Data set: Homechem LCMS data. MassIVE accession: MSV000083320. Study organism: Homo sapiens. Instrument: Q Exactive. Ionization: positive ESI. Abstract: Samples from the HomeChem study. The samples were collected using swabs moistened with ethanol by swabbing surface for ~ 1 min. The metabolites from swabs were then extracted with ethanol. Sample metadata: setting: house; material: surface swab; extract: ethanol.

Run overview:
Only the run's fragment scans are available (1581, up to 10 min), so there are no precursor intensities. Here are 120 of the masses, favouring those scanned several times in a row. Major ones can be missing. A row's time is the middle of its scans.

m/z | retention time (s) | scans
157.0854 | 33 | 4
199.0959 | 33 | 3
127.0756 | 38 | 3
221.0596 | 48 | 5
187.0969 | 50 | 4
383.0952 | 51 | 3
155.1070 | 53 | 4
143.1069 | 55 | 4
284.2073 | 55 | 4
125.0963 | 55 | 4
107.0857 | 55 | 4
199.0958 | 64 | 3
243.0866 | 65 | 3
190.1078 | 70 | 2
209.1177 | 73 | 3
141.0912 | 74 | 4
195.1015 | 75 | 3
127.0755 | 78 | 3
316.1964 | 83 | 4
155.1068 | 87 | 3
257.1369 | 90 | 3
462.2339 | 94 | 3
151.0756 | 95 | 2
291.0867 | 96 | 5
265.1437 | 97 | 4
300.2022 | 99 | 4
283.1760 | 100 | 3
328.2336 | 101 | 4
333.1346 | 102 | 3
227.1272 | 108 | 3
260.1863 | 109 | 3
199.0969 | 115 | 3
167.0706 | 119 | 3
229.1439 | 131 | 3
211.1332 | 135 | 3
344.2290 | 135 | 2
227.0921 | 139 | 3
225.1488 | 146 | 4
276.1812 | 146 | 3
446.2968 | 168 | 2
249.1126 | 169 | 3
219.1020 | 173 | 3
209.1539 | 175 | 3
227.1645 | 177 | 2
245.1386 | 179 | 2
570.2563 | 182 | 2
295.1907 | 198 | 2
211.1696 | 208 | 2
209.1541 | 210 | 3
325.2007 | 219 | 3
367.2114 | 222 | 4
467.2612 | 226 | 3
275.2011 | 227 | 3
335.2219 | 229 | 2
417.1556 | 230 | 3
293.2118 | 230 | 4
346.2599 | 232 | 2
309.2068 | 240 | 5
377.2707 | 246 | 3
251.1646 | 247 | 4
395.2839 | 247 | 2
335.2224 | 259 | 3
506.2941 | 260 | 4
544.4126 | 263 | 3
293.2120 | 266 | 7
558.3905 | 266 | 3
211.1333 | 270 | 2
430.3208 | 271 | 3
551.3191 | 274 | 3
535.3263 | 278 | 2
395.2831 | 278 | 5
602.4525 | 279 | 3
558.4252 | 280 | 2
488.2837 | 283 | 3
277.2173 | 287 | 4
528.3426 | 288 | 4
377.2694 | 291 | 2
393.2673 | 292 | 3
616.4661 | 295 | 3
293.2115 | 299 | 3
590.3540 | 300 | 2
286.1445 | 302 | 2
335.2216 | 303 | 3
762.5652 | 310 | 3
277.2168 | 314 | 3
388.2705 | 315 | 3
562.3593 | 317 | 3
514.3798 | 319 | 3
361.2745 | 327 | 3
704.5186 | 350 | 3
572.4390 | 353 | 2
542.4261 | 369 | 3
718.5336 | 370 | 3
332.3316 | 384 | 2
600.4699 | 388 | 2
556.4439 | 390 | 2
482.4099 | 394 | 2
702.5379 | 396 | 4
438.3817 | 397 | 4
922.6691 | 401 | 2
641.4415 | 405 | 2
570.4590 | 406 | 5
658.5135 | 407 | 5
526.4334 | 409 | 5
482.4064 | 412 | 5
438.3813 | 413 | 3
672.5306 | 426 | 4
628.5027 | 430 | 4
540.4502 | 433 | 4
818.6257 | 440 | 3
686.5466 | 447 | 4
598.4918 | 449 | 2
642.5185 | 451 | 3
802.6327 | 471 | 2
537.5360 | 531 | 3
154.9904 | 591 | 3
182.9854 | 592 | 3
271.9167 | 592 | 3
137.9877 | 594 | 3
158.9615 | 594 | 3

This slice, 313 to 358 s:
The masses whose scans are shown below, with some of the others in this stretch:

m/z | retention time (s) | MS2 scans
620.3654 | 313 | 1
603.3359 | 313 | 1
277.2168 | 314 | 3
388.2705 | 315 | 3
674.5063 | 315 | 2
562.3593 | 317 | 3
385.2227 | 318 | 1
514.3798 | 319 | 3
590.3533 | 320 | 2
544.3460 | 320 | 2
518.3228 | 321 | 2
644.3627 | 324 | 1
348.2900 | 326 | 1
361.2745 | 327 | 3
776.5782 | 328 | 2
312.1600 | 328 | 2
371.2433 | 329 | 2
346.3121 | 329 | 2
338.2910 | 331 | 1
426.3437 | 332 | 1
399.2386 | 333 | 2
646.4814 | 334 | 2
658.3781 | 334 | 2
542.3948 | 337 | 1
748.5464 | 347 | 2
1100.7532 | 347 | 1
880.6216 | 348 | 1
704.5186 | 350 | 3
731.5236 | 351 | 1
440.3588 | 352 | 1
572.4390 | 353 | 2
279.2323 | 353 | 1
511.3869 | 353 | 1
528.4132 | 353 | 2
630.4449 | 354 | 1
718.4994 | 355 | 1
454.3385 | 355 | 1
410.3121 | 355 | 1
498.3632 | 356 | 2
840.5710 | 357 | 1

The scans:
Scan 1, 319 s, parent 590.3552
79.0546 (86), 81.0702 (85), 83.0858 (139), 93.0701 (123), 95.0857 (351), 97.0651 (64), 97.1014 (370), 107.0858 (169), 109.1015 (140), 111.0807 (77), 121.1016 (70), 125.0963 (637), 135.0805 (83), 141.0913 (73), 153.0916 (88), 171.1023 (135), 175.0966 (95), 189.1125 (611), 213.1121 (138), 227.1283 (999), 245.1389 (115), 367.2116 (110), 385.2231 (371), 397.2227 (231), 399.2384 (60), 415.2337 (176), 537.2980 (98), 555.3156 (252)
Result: Best ion formula, uncertain: C29H52NO11+. Another ion of the same compound would help confirm this.
Peak assignments:
- 79.0546 = C6H7+
- 81.0702 = C6H9+
- 83.0858 = C6H11+
- 93.0701 = C7H9+
- 95.0857 = C7H11+
- 97.0651 = C6H9O+
- 97.1014 = C7H13+
- 107.0858 = C8H11+
- 109.1015 = C8H13+
- 111.0807 = C7H11O+
- 121.1016 = C9H13+
- 125.0963 = C8H13O+
- 135.0805 = C9H11O+
- 141.0913 = C8H13O2+
- 153.0916 = C9H13O2+
- 171.1023 = C9H15O3+
- 175.0966 = C8H15O4+
- 189.1125 = C9H17O4+
- 213.1121 = C11H17O4+
- 227.1283 = C12H19O4+
- 245.1389 = C12H21O5+
- 367.2116 = C20H31O6+
- 385.2231 = C20H33O7+
- 397.2227 = C21H33O7+
- 399.2384 = C21H35O7+
- 415.2337 = C21H35O8+
- 555.3156 = C29H47O10+ (loss of H2O + NH3)

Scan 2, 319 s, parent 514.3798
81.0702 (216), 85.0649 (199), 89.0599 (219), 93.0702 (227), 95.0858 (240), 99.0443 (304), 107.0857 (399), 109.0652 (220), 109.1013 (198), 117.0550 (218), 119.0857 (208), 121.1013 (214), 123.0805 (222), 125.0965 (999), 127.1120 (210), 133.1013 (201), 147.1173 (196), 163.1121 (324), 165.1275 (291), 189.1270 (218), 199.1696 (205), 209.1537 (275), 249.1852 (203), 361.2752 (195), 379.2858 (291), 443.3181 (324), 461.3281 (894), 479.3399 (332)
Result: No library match. Formula: undetermined. By mass alone: 163.1121 C11H15O+, 147.1173 C11H15+, 133.1013 C10H13+, 127.1120 C8H15O+, 125.0965 C8H13O+, 121.1013 C9H13+, 119.0857 C9H11+, 117.0550 C5H9O3+, 109.1013 C8H13+, 109.0652 C7H9O+, 107.0857 C8H11+, 99.0443 C5H7O2+, 95.0858 C7H11+, 93.0702 C7H9+, 89.0599 C4H9O2+, 85.0649 C5H9O+, 81.0702 C6H9+. Often a marker: 89.0599 (polyethylene glycol unit); isomers are possible.

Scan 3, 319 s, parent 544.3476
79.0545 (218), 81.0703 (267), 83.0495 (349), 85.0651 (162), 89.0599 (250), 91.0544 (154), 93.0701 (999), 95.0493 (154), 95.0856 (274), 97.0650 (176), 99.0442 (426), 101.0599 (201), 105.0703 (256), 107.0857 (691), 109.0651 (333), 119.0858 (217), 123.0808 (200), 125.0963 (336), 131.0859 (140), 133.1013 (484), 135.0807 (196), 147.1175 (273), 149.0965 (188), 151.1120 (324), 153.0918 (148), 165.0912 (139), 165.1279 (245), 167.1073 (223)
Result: Best ion formula, uncertain: C28H50NO9+. Another ion of the same compound would help confirm this.
Peak assignments:
- 79.0545 = C6H7+
- 81.0703 = C6H9+
- 83.0495 = C5H7O+
- 85.0651 = C5H9O+
- 89.0599 = C4H9O2+
- 91.0544 = C7H7+
- 93.0701 = C7H9+
- 95.0493 = C6H7O+
- 95.0856 = C7H11+
- 97.0650 = C6H9O+
- 99.0442 = C5H7O2+
- 101.0599 = C5H9O2+
- 105.0703 = C8H9+
- 107.0857 = C8H11+
- 109.0651 = C7H9O+
- 119.0858 = C9H11+
- 123.0808 = C8H11O+
- 125.0963 = C8H13O+
- 131.0859 = C10H11+
- 133.1013 = C10H13+
- 135.0807 = C9H11O+
- 147.1175 = C11H15+
- 149.0965 = C10H13O+
- 151.1120 = C10H15O+
- 153.0918 = C9H13O2+
- 165.0912 = C10H13O2+
- 165.1279 = C11H17O+
- 167.1073 = C10H15O2+

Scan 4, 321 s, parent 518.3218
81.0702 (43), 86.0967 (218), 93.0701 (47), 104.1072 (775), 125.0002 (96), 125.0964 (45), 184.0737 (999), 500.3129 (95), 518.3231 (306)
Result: C26H49NO7P+; most likely C26H48NO7P as [M+H]+. No structure assigned.
Peak assignments:
- 81.0702 = C6H9+
- 86.0967 = C5H12N+
- 93.0701 = C7H9+
- 104.1072 = C5H14NO+
- 125.0002 = C2H6O4P+
- 125.0964 = C8H13O+
- 184.0737 = C5H15NO4P+
- 500.3129 = C26H47NO6P+ (loss of H2O)
- 518.3231 = precursor

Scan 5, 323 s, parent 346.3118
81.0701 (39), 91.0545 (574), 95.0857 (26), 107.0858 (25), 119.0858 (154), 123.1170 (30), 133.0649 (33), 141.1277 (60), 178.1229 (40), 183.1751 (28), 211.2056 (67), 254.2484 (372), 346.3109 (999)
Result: C23H40NO+; most likely C23H40NO as [M]+. No structure assigned.
Peak assignments:
- 81.0701 = C6H9+
- 91.0545 = C7H7+
- 95.0857 = C7H11+
- 107.0858 = C8H11+
- 119.0858 = C9H11+
- 123.1170 = C9H15+
- 133.0649 = C9H9O+
- 141.1277 = C9H17O+
- 178.1229 = C11H16NO+
- 183.1751 = C12H23O+
- 211.2056 = C14H27O+
- 254.2484 = C16H32NO+ (loss of C7H8)
- 346.3109 = precursor
Possible structures for C23H40NO [M]+ (probability):
- CC(=O)CCCCCCCCCCCC[N+](C)(C)Cc1ccccc1, p=0.06
- CCCCCCCCCCCC(=O)CC[N+](C)(C)Cc1ccccc1 (in silico), p=0.04
- CCCCCCCCC(=O)CCCCC[N+](C)(C)Cc1ccccc1 (in silico), p=0.03
- something else, p=0.87

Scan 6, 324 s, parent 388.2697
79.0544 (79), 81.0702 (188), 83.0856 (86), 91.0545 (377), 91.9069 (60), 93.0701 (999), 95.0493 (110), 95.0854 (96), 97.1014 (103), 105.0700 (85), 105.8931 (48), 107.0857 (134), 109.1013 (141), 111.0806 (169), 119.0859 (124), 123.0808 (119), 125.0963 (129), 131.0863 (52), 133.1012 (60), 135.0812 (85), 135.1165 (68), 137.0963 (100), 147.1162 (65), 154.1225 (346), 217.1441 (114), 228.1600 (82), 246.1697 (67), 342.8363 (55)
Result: Best ion formula, uncertain: C20H38NO6+.
Peak assignments:
- 79.0544 = C6H7+
- 81.0702 = C6H9+
- 83.0856 = C6H11+
- 91.0545 = C7H7+
- 93.0701 = C7H9+
- 95.0493 = C6H7O+
- 95.0854 = C7H11+
- 97.1014 = C7H13+
- 105.0700 = C8H9+
- 107.0857 = C8H11+
- 109.1013 = C8H13+
- 111.0806 = C7H11O+
- 119.0859 = C9H11+
- 123.0808 = C8H11O+
- 125.0963 = C8H13O+
- 131.0863 = C10H11+
- 133.1012 = C10H13+
- 135.0812 = C9H11O+
- 135.1165 = C10H15+
- 137.0963 = C9H13O+
- 147.1162 = C11H15+
- 154.1225 = C9H16NO+
- 217.1441 = C11H21O4+
- 228.1600 = C12H22NO3+
- 246.1697 = C12H24NO4+

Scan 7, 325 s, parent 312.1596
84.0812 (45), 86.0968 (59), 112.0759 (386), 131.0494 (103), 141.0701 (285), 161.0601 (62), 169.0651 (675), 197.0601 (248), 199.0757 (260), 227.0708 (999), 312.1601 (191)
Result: Likely Piperettine, O=C(C=CC=CC=Cc1ccc2c(c1)OCO2)N1CCCCC1 (C19H21NO3, [M+H]+).
Peak assignments:
- 84.0812 = C5H10N+ tetrahydropyridinium (piperidine type)
- 86.0968 = C5H12N+ (*N1CCCCC1)
- 112.0759 = C6H10NO+ (*C(=O)N1CCCCC1)
- 131.0494 = C9H7O+
- 141.0701 = C11H9+
- 161.0601 = C10H9O2+
- 169.0651 = C12H9O+
- 197.0601 = C13H9O2+
- 199.0757 = C13H11O2+ (*C=CC=CC=Cc1ccc2c(c1)OCO2)
- 227.0708 = C14H11O3+ (*C(=O)C=CC=CC=Cc1ccc2c(c1)OCO2)
- 312.1601 = precursor
Possible structures for C19H21NO3 [M+H]+ (probability):
- Piperettine, O=C(C=CC=CC=Cc1ccc2c(c1)OCO2)N1CCCCC1, p=0.71
- something else, p=0.29

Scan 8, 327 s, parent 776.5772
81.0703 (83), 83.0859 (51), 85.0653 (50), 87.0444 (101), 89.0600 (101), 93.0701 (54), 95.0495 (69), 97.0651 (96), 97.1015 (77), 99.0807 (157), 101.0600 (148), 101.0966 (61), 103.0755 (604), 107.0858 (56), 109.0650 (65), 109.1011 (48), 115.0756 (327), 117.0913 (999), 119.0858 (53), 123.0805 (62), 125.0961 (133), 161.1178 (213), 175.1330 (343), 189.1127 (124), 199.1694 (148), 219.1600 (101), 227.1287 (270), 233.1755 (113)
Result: Best ion formula, uncertain: C38H82NO14+. This scan alone may not settle the call.
Peak assignments:
- 81.0703 = C6H9+
- 83.0859 = C6H11+
- 85.0653 = C5H9O+
- 87.0444 = C4H7O2+
- 89.0600 = C4H9O2+
- 93.0701 = C7H9+
- 95.0495 = C6H7O+
- 97.0651 = C6H9O+
- 97.1015 = C7H13+
- 99.0807 = C6H11O+
- 101.0600 = C5H9O2+
- 101.0966 = C6H13O+
- 103.0755 = C5H11O2+
- 107.0858 = C8H11+
- 109.0650 = C7H9O+
- 109.1011 = C8H13+
- 115.0756 = C6H11O2+
- 117.0913 = C6H13O2+
- 119.0858 = C9H11+
- 123.0805 = C8H11O+
- 125.0961 = C8H13O+
- 161.1178 = C8H17O3+
- 175.1330 = C9H19O3+
- 189.1127 = C9H17O4+
- 199.1694 = C12H23O2+
- 219.1600 = C11H23O4+
- 227.1287 = C12H19O4+
- 233.1755 = C12H25O4+
Possible structures for C38H78O14 [M+NH4]+ (probability):
- CCOCC(O)COC(C)COC(C)COC(C)COC(C)COC(C)COC(C)COC(C)COC(C)COC(C)COC(C)COC(C)CO, p=0.08
- CC(O)COC(C)COC(C)COC(C)COC(C)COC(C)COC(C)COC(C)COC(C)COC(C)COC(C)COC(C)COCCO (in silico), p=0.05
- CC(CO)OCC(C)OCC(C)OCC(C)OCC(C)OCC(C)OCC(C)OCC(C)OCC(C)OCC(C)OCC(C)OCC(C)OCCO (in silico), p=0.04
- something else, p=0.83

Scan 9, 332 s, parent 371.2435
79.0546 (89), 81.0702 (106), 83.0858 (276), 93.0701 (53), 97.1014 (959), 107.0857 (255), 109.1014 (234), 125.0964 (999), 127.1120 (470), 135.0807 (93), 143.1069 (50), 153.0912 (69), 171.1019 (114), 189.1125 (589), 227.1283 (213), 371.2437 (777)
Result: C20H35O6+; most likely C20H34O6 as [M+H]+. No structure assigned.
Peak assignments:
- 79.0546 = C6H7+
- 81.0702 = C6H9+
- 83.0858 = C6H11+
- 93.0701 = C7H9+
- 97.1014 = C7H13+
- 107.0857 = C8H11+
- 109.1014 = C8H13+
- 125.0964 = C8H13O+
- 127.1120 = C8H15O+
- 135.0807 = C9H11O+
- 143.1069 = C8H15O2+
- 153.0912 = C9H13O2+
- 171.1019 = C9H15O3+
- 189.1125 = C9H17O4+
- 227.1283 = C12H19O4+
- 371.2437 = precursor

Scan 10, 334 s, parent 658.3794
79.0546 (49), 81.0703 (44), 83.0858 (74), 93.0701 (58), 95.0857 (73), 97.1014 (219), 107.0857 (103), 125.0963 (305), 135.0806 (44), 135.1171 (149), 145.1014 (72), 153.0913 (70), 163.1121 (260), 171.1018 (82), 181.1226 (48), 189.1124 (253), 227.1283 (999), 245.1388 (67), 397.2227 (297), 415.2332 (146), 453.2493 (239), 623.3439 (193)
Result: Best ion formula, uncertain: C33H56NO12+. This scan alone may not settle the call.
Peak assignments:
- 79.0546 = C6H7+
- 81.0703 = C6H9+
- 83.0858 = C6H11+
- 93.0701 = C7H9+
- 95.0857 = C7H11+
- 97.1014 = C7H13+
- 107.0857 = C8H11+
- 125.0963 = C8H13O+
- 135.0806 = C9H11O+
- 135.1171 = C10H15+
- 145.1014 = C11H13+
- 153.0913 = C9H13O2+
- 163.1121 = C11H15O+
- 171.1018 = C9H15O3+
- 181.1226 = C11H17O2+
- 189.1124 = C9H17O4+
- 227.1283 = C12H19O4+
- 245.1388 = C12H21O5+
- 397.2227 = C21H33O7+
- 415.2332 = C21H35O8+
- 453.2493 = C24H37O8+
- 623.3439 = C33H51O11+ (loss of H2O + NH3)

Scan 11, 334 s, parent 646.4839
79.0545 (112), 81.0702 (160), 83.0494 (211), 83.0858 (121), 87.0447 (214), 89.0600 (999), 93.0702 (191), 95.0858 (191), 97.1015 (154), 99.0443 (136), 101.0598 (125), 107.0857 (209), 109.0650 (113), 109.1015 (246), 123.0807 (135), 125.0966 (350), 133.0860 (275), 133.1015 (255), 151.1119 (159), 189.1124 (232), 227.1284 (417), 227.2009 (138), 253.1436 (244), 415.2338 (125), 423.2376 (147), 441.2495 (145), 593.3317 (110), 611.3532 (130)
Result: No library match. Formula candidates: C35H69NO7P+, score 0.16. By mass alone: 151.1119 C10H15O+, 133.1015 C10H13+, 125.0966 C8H13O+, 123.0807 C8H11O+, 109.1015 C8H13+, 109.0650 C7H9O+, 107.0857 C8H11+, 101.0598 C5H9O2+, 99.0443 C5H7O2+, 97.1015 C7H13+, 95.0858 C7H11+, 93.0702 C7H9+, 89.0600 C4H9O2+, 87.0447 C4H7O2+, 83.0858 C6H11+, 83.0494 C5H7O+, 81.0702 C6H9+, 79.0545 C6H7+. Often a marker: 89.0600 (polyethylene glycol unit); isomers are possible.

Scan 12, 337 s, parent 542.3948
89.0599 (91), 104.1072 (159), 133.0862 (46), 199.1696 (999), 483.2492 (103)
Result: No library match. Formula candidates: C32H52N3O4+, score 0.54. If C32H52N3O4+: peaks explained: 199.1696 C12H23O2+, 104.1072 C5H14NO+.

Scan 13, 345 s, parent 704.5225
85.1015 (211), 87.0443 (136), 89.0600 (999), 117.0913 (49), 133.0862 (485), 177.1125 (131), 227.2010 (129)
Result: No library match. Formula candidates: C38H75NO8P+, score 0.73. The first would be C38H74NO8P as [M+H]+. If C38H75NO8P+: assigned product ions: 227.2010 C14H27O2+, 117.0913 C6H13O2+, 87.0443 C4H7O2+, 85.1015 C6H13+.

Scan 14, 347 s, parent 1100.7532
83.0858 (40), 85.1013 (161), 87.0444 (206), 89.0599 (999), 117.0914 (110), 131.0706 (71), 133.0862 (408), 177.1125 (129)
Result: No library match. Formula: undetermined. By mass alone: 133.0862 C6H13O3+, 131.0706 C6H11O3+, 117.0914 C6H13O2+, 89.0599 C4H9O2+, 87.0444 C4H7O2+, 85.1013 C6H13+. Often a marker: 133.0862 (polyethylene glycol unit), 89.0599 (polyethylene glycol unit); isomers are possible.

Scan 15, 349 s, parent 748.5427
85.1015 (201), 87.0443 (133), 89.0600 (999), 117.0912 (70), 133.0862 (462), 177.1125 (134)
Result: [M+NH4]+ of C36H74O14; a weak lead is CCCCCCCCCCOCCOCCOCCOCCOCCOCCOCCOCCOCCOCCOCCOCCOCCO or something close to it.
Peak assignments:
- 85.1015 = C6H13+
- 87.0443 = C4H7O2+
- 89.0600 = C4H9O2+
- 117.0912 = C6H13O2+
- 133.0862 = C6H13O3+
- 177.1125 = C8H17O4+

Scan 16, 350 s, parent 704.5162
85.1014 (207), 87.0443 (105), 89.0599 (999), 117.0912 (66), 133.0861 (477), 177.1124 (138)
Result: [M+NH4]+ of C34H70O13; a weak lead is CCCCCCCCCCOCCOCCOCCOCCOCCOCCOCCOCCOCCOCCOCCOCCO or something close to it.
Peak assignments:
- 85.1014 = C6H13+
- 87.0443 = C4H7O2+
- 89.0599 = C4H9O2+
- 117.0912 = C6H13O2+
- 133.0861 = C6H13O3+
- 177.1124 = C8H17O4+

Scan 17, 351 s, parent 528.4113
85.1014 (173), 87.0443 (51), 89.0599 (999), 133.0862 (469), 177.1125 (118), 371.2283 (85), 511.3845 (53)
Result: [M+NH4]+ of C26H54O9; a weak lead is CCCCCCCCCCOCCOCCOCCOCCOCCOCCOCCOCCO or something close to it.
Peak assignments:
- 85.1014 = C6H13+
- 87.0443 = C4H7O2+
- 89.0599 = C4H9O2+
- 133.0862 = C6H13O3+
- 177.1125 = C8H17O4+
- 371.2283 = C16H35O9+
- 511.3845 = C26H55O9+ (loss of NH3)

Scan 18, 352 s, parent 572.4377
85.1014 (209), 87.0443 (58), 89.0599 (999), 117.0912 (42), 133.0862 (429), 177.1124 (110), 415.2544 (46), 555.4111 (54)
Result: [M+NH4]+ of C28H58O10; a weak lead is CCCCCCCCCCOCCOCCOCCOCCOCCOCCOCCOCCOCCO or something close to it.
Peak assignments:
- 85.1014 = C6H13+
- 87.0443 = C4H7O2+
- 89.0599 = C4H9O2+
- 117.0912 = C6H13O2+
- 133.0862 = C6H13O3+
- 177.1124 = C8H17O4+
- 415.2544 = C18H39O10+
- 555.4111 = C28H59O10+ (loss of NH3)

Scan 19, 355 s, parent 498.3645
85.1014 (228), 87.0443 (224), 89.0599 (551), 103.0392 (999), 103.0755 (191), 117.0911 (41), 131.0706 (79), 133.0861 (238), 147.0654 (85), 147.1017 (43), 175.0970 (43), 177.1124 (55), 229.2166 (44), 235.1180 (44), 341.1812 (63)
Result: [M+NH4]+ of C24H48O9; a weak lead is CCCCCCCCCCOCCOCCOCCOCCOCCOCCOCC(=O)O or something close to it.
Peak assignments:
- 85.1014 = C6H13+
- 87.0443 = C4H7O2+
- 89.0599 = C4H9O2+
- 103.0392 = C4H7O3+
- 103.0755 = C5H11O2+
- 117.0911 = C6H13O2+
- 131.0706 = C6H11O3+
- 133.0861 = C6H13O3+
- 147.0654 = C6H11O4+
- 147.1017 = C7H15O3+
- 175.0970 = C8H15O4+
- 177.1124 = C8H17O4+
- 229.2166 = C14H29O2+
- 235.1180 = C10H19O6+
- 341.1812 = C14H29O9+

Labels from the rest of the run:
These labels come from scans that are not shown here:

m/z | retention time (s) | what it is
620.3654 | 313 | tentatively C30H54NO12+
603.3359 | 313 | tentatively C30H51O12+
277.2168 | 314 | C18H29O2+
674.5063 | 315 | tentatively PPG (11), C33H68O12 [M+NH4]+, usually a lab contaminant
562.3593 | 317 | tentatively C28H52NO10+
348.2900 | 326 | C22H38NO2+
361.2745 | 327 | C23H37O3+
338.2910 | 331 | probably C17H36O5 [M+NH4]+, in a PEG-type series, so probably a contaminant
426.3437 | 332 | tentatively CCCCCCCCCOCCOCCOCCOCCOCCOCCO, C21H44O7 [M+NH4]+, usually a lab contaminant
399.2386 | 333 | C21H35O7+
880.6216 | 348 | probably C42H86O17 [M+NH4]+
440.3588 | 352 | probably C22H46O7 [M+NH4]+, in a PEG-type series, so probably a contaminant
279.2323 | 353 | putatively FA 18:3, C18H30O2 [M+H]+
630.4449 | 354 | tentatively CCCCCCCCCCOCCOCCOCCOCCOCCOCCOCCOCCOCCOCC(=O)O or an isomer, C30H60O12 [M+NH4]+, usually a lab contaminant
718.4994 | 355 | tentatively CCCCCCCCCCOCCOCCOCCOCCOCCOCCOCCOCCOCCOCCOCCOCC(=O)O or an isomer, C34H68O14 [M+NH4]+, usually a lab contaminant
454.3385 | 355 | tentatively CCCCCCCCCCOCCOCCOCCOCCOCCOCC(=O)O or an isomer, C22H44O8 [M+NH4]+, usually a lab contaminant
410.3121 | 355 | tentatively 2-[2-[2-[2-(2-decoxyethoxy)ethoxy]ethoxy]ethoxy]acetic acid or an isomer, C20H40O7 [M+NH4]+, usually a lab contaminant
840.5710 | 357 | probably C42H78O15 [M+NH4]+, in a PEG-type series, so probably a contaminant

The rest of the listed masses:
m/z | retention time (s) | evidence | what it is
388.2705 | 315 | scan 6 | tentatively C20H38NO6+
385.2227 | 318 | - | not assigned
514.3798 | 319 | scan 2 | not assigned
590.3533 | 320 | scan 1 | tentatively C29H52NO11+
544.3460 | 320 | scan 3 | tentatively C28H50NO9+
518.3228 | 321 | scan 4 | probably C26H48NO7P [M+H]+
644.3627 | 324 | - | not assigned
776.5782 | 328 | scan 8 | tentatively C38H82NO14+
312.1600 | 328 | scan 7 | likely Piperettine, C19H21NO3 [M+H]+
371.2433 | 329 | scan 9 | probably C20H34O6 [M+H]+
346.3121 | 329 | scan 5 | probably C23H40NO [M]+
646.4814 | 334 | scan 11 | not assigned
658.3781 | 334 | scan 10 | tentatively C33H56NO12+
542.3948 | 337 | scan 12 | not assigned
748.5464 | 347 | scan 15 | tentatively CCCCCCCCCCOCCOCCOCCOCCOCCOCCOCCOCCOCCOCCOCCOCCOCCO or an isomer, C36H74O14 [M+NH4]+, usually a lab contaminant
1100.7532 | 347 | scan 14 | not assigned
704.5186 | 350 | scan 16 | tentatively CCCCCCCCCCOCCOCCOCCOCCOCCOCCOCCOCCOCCOCCOCCOCCO or an isomer, C34H70O13 [M+NH4]+, usually a lab contaminant
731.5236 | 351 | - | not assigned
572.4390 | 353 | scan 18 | tentatively CCCCCCCCCCOCCOCCOCCOCCOCCOCCOCCOCCOCCO or an isomer, C28H58O10 [M+NH4]+, usually a lab contaminant
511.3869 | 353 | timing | probably [M+H]+ of the molecule that gives 528.4132 (tentatively CCCCCCCCCCOCCOCCOCCOCCOCCOCCOCCOCCO or an isomer), usually a lab contaminant
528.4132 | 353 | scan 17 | tentatively CCCCCCCCCCOCCOCCOCCOCCOCCOCCOCCOCCO or an isomer, C26H54O9 [M+NH4]+, usually a lab contaminant
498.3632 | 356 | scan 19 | tentatively CCCCCCCCCCOCCOCCOCCOCCOCCOCCOCC(=O)O or an isomer, C24H48O9 [M+NH4]+, usually a lab contaminant

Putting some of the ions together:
- At 353 s, 2 masses probably come from one molecule, tentatively CCCCCCCCCCOCCOCCOCCOCCOCCOCCOCCOCCO or an isomer (C26H54O9), usually a lab contaminant: 528.4132 [M+NH4]+ and 511.3869 [M+H]+.